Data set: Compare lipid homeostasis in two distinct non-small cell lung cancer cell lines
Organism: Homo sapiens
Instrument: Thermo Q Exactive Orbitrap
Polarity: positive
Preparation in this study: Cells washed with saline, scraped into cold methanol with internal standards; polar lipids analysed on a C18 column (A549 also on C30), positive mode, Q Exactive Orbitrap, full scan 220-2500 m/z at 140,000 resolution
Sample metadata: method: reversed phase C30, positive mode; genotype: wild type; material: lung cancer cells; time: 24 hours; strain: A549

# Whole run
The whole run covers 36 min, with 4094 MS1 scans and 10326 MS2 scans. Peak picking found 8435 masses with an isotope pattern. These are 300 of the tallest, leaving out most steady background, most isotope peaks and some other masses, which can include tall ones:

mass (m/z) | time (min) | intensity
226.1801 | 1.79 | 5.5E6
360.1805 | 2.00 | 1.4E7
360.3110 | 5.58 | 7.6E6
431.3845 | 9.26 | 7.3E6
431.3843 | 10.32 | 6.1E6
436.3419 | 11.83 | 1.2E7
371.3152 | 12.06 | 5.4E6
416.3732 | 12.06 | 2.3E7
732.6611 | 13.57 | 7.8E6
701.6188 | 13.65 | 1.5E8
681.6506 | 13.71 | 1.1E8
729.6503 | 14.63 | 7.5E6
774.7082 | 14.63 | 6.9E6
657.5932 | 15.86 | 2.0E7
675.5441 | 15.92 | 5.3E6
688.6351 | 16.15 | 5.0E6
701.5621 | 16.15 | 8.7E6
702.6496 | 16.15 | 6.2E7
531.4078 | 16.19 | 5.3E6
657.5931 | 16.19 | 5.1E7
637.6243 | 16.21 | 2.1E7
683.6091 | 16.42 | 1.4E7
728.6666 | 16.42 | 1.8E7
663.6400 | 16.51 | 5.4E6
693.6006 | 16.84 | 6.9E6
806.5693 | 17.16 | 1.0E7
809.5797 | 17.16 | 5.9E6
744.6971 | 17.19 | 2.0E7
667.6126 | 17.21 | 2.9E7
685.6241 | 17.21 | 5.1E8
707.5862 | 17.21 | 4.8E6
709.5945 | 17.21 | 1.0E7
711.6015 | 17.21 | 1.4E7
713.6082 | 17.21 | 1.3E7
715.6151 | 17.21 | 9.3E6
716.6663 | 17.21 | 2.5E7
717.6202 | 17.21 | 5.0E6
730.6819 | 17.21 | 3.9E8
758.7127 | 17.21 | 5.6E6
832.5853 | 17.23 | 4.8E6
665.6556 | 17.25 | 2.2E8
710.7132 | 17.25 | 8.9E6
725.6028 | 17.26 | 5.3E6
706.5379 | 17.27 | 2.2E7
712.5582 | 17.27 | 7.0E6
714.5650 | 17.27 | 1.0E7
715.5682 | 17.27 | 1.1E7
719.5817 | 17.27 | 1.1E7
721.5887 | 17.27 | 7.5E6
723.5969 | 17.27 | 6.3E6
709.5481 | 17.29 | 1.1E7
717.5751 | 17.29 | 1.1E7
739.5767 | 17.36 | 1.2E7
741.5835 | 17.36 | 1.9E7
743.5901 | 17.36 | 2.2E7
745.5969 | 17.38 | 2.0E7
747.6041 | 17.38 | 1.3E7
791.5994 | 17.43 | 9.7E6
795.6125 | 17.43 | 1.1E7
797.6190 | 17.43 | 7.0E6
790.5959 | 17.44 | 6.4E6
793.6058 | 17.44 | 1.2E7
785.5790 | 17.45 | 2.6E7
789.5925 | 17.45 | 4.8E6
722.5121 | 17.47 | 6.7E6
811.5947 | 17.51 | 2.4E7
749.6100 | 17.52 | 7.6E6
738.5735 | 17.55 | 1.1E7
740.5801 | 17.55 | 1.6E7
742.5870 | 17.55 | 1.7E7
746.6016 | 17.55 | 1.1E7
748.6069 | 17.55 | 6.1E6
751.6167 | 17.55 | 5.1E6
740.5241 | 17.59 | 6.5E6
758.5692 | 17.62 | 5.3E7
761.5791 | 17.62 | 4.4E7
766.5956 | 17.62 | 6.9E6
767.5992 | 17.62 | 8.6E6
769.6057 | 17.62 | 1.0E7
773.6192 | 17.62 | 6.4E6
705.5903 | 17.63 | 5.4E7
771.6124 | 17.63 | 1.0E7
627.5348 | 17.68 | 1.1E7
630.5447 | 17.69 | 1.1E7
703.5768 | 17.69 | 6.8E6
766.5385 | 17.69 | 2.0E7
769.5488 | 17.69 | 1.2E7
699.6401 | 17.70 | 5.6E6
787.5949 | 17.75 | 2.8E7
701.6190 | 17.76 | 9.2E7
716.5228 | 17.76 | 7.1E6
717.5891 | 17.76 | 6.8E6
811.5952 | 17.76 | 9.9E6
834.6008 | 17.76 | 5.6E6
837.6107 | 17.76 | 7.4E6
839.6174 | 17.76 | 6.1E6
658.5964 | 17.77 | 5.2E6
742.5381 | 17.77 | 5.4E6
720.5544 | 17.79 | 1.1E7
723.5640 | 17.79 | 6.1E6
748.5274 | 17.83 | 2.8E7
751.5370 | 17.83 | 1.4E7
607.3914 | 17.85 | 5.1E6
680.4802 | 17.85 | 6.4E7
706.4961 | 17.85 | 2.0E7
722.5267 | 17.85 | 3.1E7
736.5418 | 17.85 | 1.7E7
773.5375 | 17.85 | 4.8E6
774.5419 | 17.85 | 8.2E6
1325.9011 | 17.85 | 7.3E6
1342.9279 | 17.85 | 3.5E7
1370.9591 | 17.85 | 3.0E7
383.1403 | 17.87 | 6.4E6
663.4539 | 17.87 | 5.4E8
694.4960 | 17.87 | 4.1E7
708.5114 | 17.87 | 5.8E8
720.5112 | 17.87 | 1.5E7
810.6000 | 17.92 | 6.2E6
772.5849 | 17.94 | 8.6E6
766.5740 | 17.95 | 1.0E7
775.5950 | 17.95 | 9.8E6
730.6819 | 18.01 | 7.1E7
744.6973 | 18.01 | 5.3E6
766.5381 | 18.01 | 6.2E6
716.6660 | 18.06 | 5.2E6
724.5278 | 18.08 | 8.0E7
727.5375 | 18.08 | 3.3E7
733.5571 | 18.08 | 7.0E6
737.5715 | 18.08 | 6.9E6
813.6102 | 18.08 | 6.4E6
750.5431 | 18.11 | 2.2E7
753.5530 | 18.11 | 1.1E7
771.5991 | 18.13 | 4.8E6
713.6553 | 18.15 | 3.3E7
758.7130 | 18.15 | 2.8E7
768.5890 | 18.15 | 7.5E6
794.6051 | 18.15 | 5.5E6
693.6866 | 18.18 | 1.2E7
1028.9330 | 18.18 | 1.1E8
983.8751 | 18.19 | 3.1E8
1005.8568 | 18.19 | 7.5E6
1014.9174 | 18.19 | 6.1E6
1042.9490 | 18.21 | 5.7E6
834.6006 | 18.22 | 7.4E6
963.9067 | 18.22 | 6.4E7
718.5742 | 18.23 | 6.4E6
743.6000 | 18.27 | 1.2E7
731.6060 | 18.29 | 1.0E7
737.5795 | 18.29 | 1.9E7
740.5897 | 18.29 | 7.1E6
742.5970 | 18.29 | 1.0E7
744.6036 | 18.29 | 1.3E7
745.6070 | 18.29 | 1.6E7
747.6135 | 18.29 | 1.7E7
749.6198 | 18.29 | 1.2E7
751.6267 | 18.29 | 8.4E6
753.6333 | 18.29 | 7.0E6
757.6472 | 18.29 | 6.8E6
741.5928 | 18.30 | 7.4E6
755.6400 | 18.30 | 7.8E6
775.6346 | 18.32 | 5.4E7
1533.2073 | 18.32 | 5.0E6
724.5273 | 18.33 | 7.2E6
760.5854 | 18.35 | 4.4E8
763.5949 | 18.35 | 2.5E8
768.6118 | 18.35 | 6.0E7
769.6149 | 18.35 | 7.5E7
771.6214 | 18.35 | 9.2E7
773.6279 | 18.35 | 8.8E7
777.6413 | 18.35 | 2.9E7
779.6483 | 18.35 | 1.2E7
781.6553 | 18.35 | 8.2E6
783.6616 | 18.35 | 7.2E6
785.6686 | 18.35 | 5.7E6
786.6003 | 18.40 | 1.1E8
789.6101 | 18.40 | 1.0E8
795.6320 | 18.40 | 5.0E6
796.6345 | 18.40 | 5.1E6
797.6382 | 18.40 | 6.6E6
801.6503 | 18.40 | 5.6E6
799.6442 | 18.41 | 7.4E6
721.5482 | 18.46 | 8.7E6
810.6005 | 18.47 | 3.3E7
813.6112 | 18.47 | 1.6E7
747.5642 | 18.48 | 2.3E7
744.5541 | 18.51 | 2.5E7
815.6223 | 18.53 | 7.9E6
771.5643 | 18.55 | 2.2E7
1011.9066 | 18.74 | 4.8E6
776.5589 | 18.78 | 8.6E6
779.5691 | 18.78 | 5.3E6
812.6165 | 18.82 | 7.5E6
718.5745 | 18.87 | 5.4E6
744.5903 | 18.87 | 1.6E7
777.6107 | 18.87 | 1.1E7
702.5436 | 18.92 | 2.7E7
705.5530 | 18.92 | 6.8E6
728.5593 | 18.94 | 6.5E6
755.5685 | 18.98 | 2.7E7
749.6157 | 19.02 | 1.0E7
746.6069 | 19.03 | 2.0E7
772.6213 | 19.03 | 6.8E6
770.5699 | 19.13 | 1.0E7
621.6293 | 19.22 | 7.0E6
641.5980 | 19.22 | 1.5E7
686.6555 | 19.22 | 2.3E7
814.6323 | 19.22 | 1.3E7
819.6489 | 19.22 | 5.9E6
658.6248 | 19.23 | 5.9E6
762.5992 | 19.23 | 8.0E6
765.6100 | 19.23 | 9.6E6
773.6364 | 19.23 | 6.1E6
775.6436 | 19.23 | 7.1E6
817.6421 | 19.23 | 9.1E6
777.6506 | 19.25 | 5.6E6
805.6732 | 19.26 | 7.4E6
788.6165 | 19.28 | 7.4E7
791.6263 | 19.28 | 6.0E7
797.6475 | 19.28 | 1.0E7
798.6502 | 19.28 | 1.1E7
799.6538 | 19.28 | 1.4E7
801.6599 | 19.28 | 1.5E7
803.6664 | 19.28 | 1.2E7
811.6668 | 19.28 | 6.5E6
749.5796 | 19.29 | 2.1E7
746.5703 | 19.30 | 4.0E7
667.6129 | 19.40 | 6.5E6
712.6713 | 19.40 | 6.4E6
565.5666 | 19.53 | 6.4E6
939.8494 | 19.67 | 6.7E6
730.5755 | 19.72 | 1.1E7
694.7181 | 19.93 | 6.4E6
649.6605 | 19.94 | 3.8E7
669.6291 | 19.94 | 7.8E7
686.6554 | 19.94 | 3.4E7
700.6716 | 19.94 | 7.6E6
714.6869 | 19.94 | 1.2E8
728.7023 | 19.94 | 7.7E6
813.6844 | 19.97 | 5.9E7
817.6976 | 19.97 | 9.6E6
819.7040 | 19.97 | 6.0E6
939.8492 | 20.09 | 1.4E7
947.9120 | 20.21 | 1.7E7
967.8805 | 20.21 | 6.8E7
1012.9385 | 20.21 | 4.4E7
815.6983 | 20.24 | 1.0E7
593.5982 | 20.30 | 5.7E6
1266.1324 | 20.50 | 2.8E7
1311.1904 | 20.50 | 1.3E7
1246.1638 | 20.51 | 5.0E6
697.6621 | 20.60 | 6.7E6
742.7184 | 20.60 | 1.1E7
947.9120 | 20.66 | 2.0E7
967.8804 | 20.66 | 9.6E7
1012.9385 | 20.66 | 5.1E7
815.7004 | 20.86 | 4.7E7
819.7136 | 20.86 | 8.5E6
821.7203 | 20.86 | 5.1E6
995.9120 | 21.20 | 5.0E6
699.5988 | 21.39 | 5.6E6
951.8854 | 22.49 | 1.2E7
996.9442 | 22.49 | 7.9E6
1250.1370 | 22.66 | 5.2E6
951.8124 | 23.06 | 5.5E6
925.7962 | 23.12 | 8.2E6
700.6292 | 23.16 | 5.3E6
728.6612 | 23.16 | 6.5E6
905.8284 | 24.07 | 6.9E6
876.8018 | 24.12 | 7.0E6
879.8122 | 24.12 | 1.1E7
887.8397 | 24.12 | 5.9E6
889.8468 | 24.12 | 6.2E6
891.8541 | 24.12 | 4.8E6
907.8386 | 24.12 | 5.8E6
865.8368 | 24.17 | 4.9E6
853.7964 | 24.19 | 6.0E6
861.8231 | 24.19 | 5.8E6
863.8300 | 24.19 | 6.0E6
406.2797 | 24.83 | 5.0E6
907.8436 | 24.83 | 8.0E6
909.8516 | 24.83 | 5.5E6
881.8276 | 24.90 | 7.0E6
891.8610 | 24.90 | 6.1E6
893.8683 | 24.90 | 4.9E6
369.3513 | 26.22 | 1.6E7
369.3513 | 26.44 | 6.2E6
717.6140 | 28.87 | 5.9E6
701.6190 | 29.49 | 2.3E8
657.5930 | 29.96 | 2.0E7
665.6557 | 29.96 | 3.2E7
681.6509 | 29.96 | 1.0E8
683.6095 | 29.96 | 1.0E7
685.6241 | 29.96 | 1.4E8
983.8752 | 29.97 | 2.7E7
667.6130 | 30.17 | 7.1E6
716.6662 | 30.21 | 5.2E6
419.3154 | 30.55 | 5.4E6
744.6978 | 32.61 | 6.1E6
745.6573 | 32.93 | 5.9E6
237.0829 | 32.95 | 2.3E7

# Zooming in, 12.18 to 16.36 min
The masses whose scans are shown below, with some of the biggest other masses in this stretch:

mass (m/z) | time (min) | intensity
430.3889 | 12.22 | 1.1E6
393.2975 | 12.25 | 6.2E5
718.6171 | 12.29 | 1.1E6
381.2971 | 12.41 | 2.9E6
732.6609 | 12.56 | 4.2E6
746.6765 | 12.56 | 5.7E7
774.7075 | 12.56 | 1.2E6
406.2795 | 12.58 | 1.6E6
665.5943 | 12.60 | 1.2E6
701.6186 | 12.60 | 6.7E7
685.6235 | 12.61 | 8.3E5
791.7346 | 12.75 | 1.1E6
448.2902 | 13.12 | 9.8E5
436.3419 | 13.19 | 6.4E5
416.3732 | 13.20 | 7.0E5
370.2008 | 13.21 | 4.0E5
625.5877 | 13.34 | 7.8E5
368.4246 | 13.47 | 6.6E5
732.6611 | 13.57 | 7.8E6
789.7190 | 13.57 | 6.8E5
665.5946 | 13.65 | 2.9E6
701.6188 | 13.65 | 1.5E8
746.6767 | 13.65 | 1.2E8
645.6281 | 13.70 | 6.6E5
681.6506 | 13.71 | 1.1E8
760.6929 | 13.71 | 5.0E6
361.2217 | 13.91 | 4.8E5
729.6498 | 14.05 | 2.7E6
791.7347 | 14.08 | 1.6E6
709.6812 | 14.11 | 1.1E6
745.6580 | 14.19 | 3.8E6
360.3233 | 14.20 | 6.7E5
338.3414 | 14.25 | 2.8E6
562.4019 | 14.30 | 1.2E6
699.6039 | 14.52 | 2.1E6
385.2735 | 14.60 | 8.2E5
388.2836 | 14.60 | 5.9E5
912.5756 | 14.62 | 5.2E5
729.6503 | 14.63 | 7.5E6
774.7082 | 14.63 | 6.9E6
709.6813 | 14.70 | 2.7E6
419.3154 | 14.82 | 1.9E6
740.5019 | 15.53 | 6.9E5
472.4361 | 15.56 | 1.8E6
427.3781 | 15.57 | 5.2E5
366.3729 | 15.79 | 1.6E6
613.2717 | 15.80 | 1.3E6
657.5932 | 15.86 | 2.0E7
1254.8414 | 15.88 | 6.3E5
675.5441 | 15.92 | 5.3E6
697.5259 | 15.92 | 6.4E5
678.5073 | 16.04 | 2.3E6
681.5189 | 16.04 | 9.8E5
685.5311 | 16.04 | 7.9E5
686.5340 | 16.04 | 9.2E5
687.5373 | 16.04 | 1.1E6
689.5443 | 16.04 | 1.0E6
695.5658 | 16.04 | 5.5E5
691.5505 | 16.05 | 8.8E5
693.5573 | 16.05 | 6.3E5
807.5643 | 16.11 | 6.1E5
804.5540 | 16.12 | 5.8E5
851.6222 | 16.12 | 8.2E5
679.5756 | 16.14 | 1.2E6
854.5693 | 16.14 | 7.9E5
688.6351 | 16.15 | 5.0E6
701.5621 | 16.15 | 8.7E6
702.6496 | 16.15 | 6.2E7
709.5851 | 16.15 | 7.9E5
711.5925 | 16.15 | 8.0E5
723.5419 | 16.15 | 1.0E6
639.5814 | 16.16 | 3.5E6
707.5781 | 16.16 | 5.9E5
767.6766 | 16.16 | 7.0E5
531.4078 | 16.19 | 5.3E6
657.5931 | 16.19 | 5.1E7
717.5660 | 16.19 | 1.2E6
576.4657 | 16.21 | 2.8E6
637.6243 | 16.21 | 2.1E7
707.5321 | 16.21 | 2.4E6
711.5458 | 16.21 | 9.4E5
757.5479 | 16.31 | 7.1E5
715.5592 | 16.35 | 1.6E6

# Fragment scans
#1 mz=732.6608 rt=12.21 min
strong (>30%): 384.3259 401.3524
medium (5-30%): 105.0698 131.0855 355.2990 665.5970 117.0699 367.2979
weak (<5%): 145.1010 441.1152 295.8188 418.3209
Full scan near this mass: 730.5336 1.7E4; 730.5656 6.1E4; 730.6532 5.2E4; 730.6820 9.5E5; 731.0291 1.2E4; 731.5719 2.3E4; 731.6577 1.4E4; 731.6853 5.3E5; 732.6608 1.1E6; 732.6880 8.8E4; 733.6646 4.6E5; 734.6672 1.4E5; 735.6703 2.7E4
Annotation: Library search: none. Tentative formulas, best first: C45H86N3O4+, score 0.30. Fragments with one fitting formula: 131.0855 C10H11+, 117.0699 C9H9+, 105.0698 C8H9+.

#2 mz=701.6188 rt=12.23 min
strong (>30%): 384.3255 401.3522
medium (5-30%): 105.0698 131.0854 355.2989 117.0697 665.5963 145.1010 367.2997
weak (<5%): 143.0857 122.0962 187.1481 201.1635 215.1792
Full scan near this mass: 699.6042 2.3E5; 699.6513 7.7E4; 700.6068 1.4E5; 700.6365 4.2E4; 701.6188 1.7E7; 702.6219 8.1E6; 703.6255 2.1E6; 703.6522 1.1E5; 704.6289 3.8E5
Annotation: Tentatively CCCCCCC(O)CCCCCCCCCCC(=O)NCc1cccc(CNC(=O)CCCCCCCCCCC(O)CCCCCC)c1 or a related isomer (C44H80N2O4, [M+H]+). Confidence 0.54. Likely class: Fatty Acyls.
Annotated peaks:
m/z 105.0698 C8H9+
m/z 117.0697 C9H9+
m/z 131.0854 C10H11+
m/z 143.0857 C11H11+
m/z 145.1010 C11H13+
m/z 355.2989 C25H39O+
m/z 367.2997 C26H39O+
m/z 384.3255 C26H42NO+
m/z 401.3522 C26H45N2O+
m/z 665.5963 C44H77N2O2+

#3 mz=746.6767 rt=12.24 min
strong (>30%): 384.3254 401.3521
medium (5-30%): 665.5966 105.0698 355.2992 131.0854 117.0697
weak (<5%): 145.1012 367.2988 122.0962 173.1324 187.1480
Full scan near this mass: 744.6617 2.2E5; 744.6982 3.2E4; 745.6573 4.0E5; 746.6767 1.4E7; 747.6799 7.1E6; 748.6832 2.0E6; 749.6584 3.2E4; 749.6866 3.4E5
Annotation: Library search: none. Tentative formulas, best first: C46H88N3O4+, score 0.26. Fragments with one fitting formula: 131.0854 C10H11+, 117.0697 C9H9+, 105.0698 C8H9+.

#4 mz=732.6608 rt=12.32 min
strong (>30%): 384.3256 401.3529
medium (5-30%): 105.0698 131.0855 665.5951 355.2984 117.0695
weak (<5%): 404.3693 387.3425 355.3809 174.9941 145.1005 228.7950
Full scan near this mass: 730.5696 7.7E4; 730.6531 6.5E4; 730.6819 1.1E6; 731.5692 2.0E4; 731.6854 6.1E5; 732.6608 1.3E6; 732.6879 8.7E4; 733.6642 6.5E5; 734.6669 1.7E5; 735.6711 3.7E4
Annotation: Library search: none. Tentative formulas, best first: C43H91NO5P+, score 0.34. Fragments with one fitting formula: 131.0855 C10H11+, 117.0695 C9H9+, 105.0698 C8H9+.

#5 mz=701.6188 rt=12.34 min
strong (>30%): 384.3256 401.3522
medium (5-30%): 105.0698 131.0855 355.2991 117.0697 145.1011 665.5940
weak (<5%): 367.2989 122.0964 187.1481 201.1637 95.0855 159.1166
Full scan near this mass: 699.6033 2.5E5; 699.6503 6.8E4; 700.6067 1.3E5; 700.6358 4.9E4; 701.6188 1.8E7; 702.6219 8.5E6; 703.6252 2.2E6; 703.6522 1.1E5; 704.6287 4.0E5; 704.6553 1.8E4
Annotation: Tentatively CCCCCCC(O)CCCCCCCCCCC(=O)NCc1cccc(CNC(=O)CCCCCCCCCCC(O)CCCCCC)c1 or a related isomer (C44H80N2O4, [M+H]+). Confidence 0.54. Likely class: Fatty Acyls.
Annotated peaks:
m/z 105.0698 C8H9+
m/z 117.0697 C9H9+
m/z 131.0855 C10H11+
m/z 145.1011 C11H13+
m/z 355.2991 C25H39O+
m/z 367.2989 C26H39O+
m/z 384.3256 C26H42NO+
m/z 401.3522 C26H45N2O+
m/z 665.5940 C44H77N2O2+

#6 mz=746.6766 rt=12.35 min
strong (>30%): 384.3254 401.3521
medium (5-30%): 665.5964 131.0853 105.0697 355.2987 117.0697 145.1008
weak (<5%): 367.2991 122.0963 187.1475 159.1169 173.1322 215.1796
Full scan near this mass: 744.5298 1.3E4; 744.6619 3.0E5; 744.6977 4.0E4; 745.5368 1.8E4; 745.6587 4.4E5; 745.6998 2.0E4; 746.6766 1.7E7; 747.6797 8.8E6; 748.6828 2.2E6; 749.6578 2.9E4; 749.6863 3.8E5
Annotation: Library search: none. Tentative formulas, best first: C46H88N3O4+, score 0.21. Fragments with one fitting formula: 145.1008 C11H13+, 131.0853 C10H11+, 117.0697 C9H9+, 105.0697 C8H9+.

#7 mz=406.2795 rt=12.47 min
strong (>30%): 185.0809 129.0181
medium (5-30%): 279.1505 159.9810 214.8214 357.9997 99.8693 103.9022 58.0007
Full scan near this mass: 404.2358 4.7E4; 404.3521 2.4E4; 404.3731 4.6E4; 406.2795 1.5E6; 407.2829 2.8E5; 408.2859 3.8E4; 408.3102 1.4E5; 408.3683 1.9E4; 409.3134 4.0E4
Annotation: Likely formula C20H36O7 ([M+NH4]+, ion C20H40NO7+). Confidence 0.93. Likely class: Carboxylic acids and derivatives. This scan alone may not settle the call.
Annotated peaks:
m/z 129.0181 C5H5O4+
m/z 185.0809 C9H13O4+
Candidates for C20H36O7 [M+NH4]+, with the chance of each:
CCCCCCOC(=O)C(O)(CC(=O)OCCCC)CC(=O)OCCCC (0.25)
CCCCCCOC(=O)CC(O)(CC(=O)OCCCC)C(=O)OCCCC (in silico) (0.13)
tributyl 2-ethoxypropane-1,2,3-tricarboxylate, CCCCOC(=O)CC(CC(=O)OCCCC)(OCC)C(=O)OCCCC (0.03)
something else (0.59)

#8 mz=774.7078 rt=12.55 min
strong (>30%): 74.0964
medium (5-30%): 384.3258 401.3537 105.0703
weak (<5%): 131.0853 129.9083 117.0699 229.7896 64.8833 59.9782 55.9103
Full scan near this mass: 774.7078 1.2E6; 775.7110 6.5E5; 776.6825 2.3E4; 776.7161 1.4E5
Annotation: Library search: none. Formula: undetermined. Fragments with one fitting formula: 105.0703 C8H9+, 74.0964 C4H12N+.

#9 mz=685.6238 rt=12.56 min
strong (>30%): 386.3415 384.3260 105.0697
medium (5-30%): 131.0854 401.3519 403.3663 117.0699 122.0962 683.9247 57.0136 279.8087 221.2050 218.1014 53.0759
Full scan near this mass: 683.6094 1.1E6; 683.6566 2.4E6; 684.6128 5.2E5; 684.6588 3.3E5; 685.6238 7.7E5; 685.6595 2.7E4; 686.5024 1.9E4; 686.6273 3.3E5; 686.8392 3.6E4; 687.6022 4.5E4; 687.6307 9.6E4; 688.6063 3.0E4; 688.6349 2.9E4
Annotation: Likely formula C44H80N2O3 ([M+H]+, ion C44H81N2O3+). Confidence 0.82. Likely class: Fatty Acyls.
Annotated peaks:
m/z 105.0697 C8H9+
m/z 117.0699 C9H9+
m/z 122.0962 C8H12N+
m/z 131.0854 C10H11+
m/z 384.3260 C26H42NO+
m/z 386.3415 C26H44NO+
m/z 401.3519 C26H45N2O+
m/z 403.3663 C26H47N2O+

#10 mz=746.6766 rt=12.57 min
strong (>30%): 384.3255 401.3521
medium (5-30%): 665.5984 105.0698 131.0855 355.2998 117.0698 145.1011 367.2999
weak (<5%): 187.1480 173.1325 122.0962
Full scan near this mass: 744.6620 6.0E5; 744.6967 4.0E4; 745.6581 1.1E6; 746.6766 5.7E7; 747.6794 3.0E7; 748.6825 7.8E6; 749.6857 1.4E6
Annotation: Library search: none. Tentative formulas, best first: C46H88N3O4+, score 0.28. Fragments with one fitting formula: 145.1011 C11H13+, 131.0855 C10H11+, 117.0698 C9H9+, 105.0698 C8H9+.

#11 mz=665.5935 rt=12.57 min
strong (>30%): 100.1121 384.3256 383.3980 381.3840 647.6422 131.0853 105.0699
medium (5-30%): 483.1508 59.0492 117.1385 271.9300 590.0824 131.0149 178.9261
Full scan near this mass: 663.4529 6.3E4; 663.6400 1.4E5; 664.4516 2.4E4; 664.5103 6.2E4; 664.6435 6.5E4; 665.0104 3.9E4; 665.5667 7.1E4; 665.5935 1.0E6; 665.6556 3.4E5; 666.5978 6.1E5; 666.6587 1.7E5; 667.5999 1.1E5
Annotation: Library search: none. Formula: undetermined. Fragments with one fitting formula: 131.0853 C10H11+, 117.1385 C6H17N2+, 105.0699 C8H9+, 100.1121 C6H14N+, 59.0492 C3H7O+.

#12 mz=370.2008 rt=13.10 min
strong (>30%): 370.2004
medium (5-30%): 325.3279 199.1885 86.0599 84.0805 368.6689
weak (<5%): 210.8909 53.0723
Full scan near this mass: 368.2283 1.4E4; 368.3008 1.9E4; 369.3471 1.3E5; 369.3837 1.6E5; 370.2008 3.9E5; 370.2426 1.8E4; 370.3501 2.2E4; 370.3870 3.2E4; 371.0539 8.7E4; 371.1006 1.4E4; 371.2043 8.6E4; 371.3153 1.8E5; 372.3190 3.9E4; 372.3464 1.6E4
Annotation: Best ion formula, uncertain: C22H28NO4+. This scan alone may not settle the call.

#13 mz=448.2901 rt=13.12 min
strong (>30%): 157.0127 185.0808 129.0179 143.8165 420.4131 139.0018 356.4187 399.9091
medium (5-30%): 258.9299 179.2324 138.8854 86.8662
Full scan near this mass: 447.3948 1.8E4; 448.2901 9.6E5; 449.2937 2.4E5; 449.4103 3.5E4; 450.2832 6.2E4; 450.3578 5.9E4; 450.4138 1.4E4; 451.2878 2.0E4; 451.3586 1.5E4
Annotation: Best ion formula, uncertain: C22H42NO8+. Confidence 0.66.
Annotated peaks:
m/z 129.0179 C5H5O4+
m/z 157.0127 C6H5O5+
m/z 185.0808 C9H13O4+

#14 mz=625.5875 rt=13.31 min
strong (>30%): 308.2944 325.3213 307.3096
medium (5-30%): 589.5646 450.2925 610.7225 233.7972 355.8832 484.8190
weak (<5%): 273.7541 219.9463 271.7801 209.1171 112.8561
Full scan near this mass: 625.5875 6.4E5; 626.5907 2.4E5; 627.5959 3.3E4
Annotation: Tentatively CCCCCCC(O)CCCCCCCCCCC(=O)NCCNC(=O)CCCCCCCCCCC(O)CCCCCC or a related isomer (C38H76N2O4, [M+H]+). Confidence 0.53. Likely class: Fatty Acyls.
Annotated peaks:
m/z 209.1171 C12H17O3+
m/z 307.3096 C20H39N2+
m/z 308.2944 C20H38NO+
m/z 325.3213 C20H41N2O+
m/z 589.5646 C38H73N2O2+

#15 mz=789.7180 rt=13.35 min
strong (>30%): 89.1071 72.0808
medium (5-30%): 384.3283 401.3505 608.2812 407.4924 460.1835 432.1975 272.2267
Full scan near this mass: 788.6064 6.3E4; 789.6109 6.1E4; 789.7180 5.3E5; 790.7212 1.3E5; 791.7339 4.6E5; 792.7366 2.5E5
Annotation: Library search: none. Formula: undetermined. Fragments with one fitting formula: 89.1071 C4H13N2+, 72.0808 C4H10N+.

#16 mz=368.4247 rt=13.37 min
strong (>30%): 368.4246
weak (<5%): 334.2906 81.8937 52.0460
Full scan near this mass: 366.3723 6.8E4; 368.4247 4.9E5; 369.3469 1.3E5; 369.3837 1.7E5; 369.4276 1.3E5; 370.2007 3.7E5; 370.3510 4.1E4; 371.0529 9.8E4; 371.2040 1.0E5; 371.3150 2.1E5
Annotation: Best ion formula, uncertain: C25H54N+.

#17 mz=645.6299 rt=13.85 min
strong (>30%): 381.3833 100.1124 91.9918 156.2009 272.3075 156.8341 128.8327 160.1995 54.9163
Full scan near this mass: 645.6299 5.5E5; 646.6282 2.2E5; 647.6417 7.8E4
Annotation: Tentatively N-[6-[[(Z)-octadec-9-enoyl]amino]hexyl]octadec-9-enamide, CCCCCCCCC=CCCCCCCCC(=O)NCCCCCCNC(=O)CCCCCCCC=CCCCCCCCC or a related isomer (C42H80N2O2, [M+H]+). Much of the strong signal is not assigned to this ion.

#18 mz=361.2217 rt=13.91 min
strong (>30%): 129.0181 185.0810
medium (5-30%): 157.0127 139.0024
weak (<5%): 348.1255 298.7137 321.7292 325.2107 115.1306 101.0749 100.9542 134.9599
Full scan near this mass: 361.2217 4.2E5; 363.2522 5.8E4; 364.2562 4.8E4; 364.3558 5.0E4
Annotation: [M+H]+ of C18H32O7; probably Tributyl citrate, CCCCOC(=O)CC(O)(CC(=O)OCCCC)C(=O)OCCCC or a near isomer. Confidence 0.90. Likely class: Carboxylic acids and derivatives.
Annotated peaks:
m/z 129.0181 C5H5O4+
m/z 157.0127 C6H5O5+
m/z 185.0810 C9H13O4+
Candidates for C18H32O7 [M+H]+, with the chance of each:
Tributyl citrate, CCCCOC(=O)CC(O)(CC(=O)OCCCC)C(=O)OCCCC (0.40)
tris(2-methylpropyl) 2-hydroxypropane-1,2,3-tricarboxylate, CC(C)COC(=O)CC(O)(CC(=O)OCC(C)C)C(=O)OCC(C)C (0.05)
something else (0.55)

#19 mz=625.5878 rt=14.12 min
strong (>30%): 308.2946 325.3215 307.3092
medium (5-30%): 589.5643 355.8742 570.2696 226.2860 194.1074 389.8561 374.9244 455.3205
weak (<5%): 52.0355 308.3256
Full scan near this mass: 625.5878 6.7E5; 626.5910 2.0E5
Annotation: Tentatively CCCCCCC(O)CCCCCCCCCCC(=O)NCCNC(=O)CCCCCCCCCCC(O)CCCCCC or a related isomer (C38H76N2O4, [M+H]+). Confidence 0.53. Likely class: Fatty Acyls.
Annotated peaks:
m/z 307.3092 C20H39N2+
m/z 308.2946 C20H38NO+
m/z 325.3215 C20H41N2O+
m/z 589.5643 C38H73N2O2+

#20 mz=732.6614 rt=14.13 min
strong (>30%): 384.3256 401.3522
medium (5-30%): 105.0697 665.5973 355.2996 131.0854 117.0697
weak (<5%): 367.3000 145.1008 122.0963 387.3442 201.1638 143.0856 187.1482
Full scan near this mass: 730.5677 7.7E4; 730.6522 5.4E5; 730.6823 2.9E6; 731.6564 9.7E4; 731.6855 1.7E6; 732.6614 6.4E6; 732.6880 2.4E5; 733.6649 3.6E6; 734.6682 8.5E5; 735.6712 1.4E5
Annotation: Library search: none. Tentative formulas, best first: C45H86N3O4+, score 0.17. Fragments with one fitting formula: 131.0854 C10H11+, 117.0697 C9H9+, 105.0697 C8H9+.

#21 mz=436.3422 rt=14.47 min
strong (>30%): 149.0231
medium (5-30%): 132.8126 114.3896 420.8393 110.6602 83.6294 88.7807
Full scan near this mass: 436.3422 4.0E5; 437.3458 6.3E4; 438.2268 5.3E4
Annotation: Composition C26H46NO4+; not identified further. This scan alone may not settle the call. Much of the strong signal is not assigned to this ion.

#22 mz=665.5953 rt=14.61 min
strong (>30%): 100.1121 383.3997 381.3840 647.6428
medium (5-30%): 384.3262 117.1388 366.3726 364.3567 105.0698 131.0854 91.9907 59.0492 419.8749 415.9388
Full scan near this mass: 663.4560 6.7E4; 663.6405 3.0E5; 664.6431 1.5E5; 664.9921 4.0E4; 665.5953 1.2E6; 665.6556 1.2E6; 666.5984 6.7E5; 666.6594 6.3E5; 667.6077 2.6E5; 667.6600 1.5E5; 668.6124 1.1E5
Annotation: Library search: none. Tentative formulas, best first: C44H77N2O2+, score 0.20. Fragments with one fitting formula: 131.0854 C10H11+, 117.1388 C6H17N2+, 105.0698 C8H9+, 100.1121 C6H14N+, 59.0492 C3H7O+.

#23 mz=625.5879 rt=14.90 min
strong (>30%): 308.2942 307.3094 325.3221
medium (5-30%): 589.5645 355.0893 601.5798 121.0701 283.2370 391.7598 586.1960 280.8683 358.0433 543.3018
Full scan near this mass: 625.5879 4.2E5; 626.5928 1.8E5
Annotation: Tentatively CCCCCCC(O)CCCCCCCCCCC(=O)NCCNC(=O)CCCCCCCCCCC(O)CCCCCC or a related isomer (C38H76N2O4, [M+H]+). Confidence 0.52. Likely class: Fatty Acyls.
Annotated peaks:
m/z 283.2370 C16H31N2O2+
m/z 307.3094 C20H39N2+
m/z 308.2942 C20H38NO+
m/z 325.3221 C20H41N2O+
m/z 589.5645 C38H73N2O2+

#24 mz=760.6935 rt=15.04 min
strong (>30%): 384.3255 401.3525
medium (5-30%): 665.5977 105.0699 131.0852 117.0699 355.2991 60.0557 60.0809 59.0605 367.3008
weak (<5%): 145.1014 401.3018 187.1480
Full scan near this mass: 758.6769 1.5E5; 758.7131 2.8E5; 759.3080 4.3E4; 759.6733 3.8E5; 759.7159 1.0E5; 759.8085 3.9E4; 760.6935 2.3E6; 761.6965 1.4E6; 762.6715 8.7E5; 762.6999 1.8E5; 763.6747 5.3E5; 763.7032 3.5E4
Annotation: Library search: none. Formula: undetermined. Fragments with one fitting formula: 131.0852 C10H11+, 117.0699 C9H9+, 105.0699 C8H9+, 60.0809 C3H10N+, 59.0605 C2H7N2+.

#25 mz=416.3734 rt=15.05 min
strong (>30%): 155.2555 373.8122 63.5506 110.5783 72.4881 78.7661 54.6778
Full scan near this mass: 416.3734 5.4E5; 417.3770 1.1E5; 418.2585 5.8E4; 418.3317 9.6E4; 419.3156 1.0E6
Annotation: Best ion formula, uncertain: C24H50NO4+. This scan alone may not settle the call. Much of the strong signal is not assigned to this ion.

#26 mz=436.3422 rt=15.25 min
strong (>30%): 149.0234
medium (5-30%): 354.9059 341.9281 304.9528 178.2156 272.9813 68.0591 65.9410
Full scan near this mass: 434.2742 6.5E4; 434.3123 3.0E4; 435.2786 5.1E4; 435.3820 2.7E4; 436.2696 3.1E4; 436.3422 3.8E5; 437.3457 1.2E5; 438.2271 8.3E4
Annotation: Best ion formula, uncertain: C26H46NO4+. Much of the strong signal is not assigned to this ion.

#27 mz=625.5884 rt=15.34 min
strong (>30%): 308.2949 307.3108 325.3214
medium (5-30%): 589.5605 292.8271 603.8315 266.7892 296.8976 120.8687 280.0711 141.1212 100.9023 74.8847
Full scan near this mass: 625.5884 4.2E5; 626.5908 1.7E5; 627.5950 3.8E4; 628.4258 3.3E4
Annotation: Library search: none. Tentative formulas, best first: C38H77N2O4+, score 0.63. Assuming C38H77N2O4+: peaks explained: 325.3214 C20H41N2O+, 308.2949 C20H38NO+, 307.3108 C20H39N2+.

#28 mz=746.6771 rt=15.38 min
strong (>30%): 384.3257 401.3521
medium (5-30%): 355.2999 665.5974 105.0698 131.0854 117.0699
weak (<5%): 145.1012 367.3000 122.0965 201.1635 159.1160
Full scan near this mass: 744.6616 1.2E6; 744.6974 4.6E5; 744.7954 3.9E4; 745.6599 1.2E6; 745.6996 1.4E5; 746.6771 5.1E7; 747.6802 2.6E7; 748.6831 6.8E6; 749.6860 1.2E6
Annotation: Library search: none. Tentative formulas, best first: C46H88N3O4+, score 0.26. Fragments with one fitting formula: 131.0854 C10H11+, 117.0699 C9H9+, 105.0698 C8H9+.

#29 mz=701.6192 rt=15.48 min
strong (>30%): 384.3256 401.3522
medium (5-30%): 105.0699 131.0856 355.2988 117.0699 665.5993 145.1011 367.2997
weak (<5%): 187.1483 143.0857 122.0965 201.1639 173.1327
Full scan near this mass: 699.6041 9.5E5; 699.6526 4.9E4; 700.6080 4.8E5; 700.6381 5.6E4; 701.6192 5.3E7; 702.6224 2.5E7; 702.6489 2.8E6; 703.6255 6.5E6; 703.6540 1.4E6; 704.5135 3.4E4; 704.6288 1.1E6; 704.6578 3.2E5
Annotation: Tentatively CCCCCCC(O)CCCCCCCCCCC(=O)NCc1cccc(CNC(=O)CCCCCCCCCCC(O)CCCCCC)c1 or a related isomer (C44H80N2O4, [M+H]+). Confidence 0.54. Likely class: Fatty Acyls.
Annotated peaks:
m/z 105.0699 C8H9+
m/z 117.0699 C9H9+
m/z 131.0856 C10H11+
m/z 145.1011 C11H13+
m/z 355.2988 C25H39O+
m/z 367.2997 C26H39O+
m/z 384.3256 C26H42NO+
m/z 401.3522 C26H45N2O+
m/z 665.5993 C44H77N2O2+

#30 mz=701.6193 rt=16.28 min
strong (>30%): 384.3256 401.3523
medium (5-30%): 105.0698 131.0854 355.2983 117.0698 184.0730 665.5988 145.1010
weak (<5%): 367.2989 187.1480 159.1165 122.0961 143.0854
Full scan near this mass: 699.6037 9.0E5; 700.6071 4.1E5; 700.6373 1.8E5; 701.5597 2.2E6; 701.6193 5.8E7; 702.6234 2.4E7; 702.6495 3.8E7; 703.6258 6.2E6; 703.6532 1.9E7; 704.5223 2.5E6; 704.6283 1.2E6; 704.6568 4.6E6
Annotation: Tentatively CCCCCCC(O)CCCCCCCCCCC(=O)NCc1cccc(CNC(=O)CCCCCCCCCCC(O)CCCCCC)c1 or a related isomer (C44H80N2O4, [M+H]+). Confidence 0.53. Likely class: Fatty Acyls.
Annotated peaks:
m/z 105.0698 C8H9+
m/z 117.0698 C9H9+
m/z 131.0854 C10H11+
m/z 145.1010 C11H13+
m/z 355.2983 C25H39O+
m/z 367.2989 C26H39O+
m/z 384.3256 C26H42NO+
m/z 401.3523 C26H45N2O+
m/z 665.5988 C44H77N2O2+

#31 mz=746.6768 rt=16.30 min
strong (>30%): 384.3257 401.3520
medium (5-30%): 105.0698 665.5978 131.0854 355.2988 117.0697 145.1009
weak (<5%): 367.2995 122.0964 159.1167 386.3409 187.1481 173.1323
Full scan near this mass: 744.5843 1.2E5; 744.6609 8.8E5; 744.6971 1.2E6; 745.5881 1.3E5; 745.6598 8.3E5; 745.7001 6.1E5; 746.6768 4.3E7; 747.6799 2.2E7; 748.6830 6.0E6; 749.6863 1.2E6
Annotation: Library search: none. Tentative formulas, best first: C46H88N3O4+, score 0.26. Fragments with one fitting formula: 145.1009 C11H13+, 131.0854 C10H11+, 117.0697 C9H9+, 105.0698 C8H9+.

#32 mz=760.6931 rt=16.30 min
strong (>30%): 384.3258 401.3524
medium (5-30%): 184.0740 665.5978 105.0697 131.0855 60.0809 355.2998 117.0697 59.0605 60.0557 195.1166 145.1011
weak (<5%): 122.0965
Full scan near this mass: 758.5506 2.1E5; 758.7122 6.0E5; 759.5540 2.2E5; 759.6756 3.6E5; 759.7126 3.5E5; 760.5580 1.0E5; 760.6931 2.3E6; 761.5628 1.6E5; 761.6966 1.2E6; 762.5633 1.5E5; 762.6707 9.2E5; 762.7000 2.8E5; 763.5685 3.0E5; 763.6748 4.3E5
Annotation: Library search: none. Formula: undetermined. Fragments with one fitting formula: 145.1011 C11H13+, 131.0855 C10H11+, 117.0697 C9H9+, 105.0697 C8H9+, 60.0809 C3H10N+, 59.0605 C2H7N2+.

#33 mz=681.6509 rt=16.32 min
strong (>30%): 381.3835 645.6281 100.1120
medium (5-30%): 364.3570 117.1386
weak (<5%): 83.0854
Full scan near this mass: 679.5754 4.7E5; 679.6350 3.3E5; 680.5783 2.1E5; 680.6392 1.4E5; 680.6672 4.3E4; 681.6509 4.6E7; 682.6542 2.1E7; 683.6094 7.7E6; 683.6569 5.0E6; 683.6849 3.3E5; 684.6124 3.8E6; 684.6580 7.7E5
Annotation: Tentatively CCCCCCC(O)CCCCCCCCCCC(=O)NCCCCCCNC(=O)CCCCCCCCCCC(O)CCCCCC or a related isomer (C42H84N2O4, [M+H]+). Confidence 0.51. Likely class: Fatty Acyls.
Annotated peaks:
m/z 100.1120 C6H14N+
m/z 117.1386 C6H17N2+
m/z 364.3570 C24H46NO+
m/z 381.3835 C24H49N2O+
m/z 645.6281 C42H81N2O2+

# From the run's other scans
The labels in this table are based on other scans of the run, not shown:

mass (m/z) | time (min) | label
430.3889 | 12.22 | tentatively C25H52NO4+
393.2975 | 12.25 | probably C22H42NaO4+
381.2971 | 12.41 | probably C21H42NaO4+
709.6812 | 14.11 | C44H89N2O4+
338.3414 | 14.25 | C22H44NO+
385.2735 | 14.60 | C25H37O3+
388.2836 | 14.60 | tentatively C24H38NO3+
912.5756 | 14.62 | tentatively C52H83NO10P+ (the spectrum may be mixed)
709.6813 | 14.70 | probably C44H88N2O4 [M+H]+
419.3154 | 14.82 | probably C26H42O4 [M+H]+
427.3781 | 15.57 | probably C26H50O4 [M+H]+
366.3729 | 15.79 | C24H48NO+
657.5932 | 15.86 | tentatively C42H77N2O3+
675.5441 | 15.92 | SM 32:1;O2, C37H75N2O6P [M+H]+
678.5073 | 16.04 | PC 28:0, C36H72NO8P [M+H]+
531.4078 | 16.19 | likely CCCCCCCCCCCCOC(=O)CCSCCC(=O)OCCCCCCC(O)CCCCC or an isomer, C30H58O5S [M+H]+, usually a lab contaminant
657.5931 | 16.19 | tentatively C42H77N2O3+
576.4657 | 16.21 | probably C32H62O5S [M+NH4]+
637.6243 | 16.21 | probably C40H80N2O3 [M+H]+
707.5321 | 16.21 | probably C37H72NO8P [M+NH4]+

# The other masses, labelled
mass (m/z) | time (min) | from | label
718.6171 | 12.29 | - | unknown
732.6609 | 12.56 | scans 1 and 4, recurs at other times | unknown (perhaps background, or a peak's tail)
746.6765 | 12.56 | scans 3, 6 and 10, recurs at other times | unknown (perhaps background, or a peak's tail)
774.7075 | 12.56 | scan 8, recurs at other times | unknown (perhaps background, or a peak's tail)
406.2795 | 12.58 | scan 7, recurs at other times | probably C20H36O7 [M+NH4]+ (perhaps background, or a peak's tail)
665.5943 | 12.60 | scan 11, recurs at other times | unknown (perhaps background, or a peak's tail)
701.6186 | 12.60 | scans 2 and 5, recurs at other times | tentatively CCCCCCC(O)CCCCCCCCCCC(=O)NCc1cccc(CNC(=O)CCCCCCCCCCC(O)CCCCCC)c1 or an isomer, C44H80N2O4 [M+H]+, usually a lab contaminant (perhaps background, or a peak's tail)
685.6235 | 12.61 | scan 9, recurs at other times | probably C44H80N2O3 [M+H]+ (perhaps background, or a peak's tail)
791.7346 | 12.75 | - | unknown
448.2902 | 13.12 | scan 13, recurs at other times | tentatively C22H42NO8+ (perhaps background, or a peak's tail)
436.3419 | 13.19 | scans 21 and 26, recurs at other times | probably C26H46NO4+ (the spectrum may be mixed) (perhaps background, or a peak's tail)
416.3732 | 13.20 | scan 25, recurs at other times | tentatively C24H50NO4+ (the spectrum may be mixed) (perhaps background, or a peak's tail)
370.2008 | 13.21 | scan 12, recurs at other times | tentatively C22H28NO4+ (perhaps background, or a peak's tail)
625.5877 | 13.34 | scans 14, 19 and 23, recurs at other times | tentatively CCCCCCC(O)CCCCCCCCCCC(=O)NCCNC(=O)CCCCCCCCCCC(O)CCCCCC or an isomer, C38H76N2O4 [M+H]+, usually a lab contaminant (perhaps background, or a peak's tail)
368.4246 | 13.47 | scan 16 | tentatively C25H54N+
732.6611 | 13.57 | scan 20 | unknown
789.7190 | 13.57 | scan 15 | unknown
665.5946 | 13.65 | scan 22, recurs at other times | unknown (perhaps background, or a peak's tail)
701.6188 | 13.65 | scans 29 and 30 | tentatively CCCCCCC(O)CCCCCCCCCCC(=O)NCc1cccc(CNC(=O)CCCCCCCCCCC(O)CCCCCC)c1 or an isomer, C44H80N2O4 [M+H]+, usually a lab contaminant
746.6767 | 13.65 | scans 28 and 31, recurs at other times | unknown (perhaps background, or a peak's tail)
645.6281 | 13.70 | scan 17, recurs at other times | tentatively N-[6-[[(Z)-octadec-9-enoyl]amino]hexyl]octadec-9-enamide or an isomer, C42H80N2O2 [M+H]+ (the spectrum may be mixed), usually a lab contaminant (perhaps background, or a peak's tail)
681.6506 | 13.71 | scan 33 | tentatively CCCCCCC(O)CCCCCCCCCCC(=O)NCCCCCCNC(=O)CCCCCCCCCCC(O)CCCCCC or an isomer, C42H84N2O4 [M+H]+, usually a lab contaminant
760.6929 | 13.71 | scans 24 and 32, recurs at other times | unknown (perhaps background, or a peak's tail)
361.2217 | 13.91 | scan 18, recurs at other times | likely Tributyl citrate or an isomer, C18H32O7 [M+H]+, usually a lab contaminant (perhaps background, or a peak's tail)
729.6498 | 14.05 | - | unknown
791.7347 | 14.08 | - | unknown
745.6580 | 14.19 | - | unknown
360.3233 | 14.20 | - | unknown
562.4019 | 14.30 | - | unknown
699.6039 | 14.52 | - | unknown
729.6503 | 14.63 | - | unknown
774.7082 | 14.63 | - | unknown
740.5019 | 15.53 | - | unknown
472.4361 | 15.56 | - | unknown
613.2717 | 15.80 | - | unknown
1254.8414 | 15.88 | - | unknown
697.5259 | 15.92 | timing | probably [M+Na]+ of the molecule that gives 675.5441 (SM 32:1;O2)
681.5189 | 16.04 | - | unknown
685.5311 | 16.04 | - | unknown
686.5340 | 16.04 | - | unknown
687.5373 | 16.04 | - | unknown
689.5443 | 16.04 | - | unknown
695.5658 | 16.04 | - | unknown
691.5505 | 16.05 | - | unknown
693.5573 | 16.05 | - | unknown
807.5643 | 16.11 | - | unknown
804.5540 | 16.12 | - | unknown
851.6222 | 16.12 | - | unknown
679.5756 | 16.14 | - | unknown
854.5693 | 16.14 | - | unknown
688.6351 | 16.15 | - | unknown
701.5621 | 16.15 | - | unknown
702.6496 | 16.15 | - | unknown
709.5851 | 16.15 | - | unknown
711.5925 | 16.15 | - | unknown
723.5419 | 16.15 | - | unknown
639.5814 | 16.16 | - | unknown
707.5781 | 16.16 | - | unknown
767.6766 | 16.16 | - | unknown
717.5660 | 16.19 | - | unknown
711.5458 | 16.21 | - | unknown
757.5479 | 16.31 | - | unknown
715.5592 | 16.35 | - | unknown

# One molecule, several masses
- At 15.92 min, 2 masses probably come from one molecule, SM 32:1;O2 (C37H75N2O6P): 675.5441 [M+H]+ and 697.5259 [M+Na]+.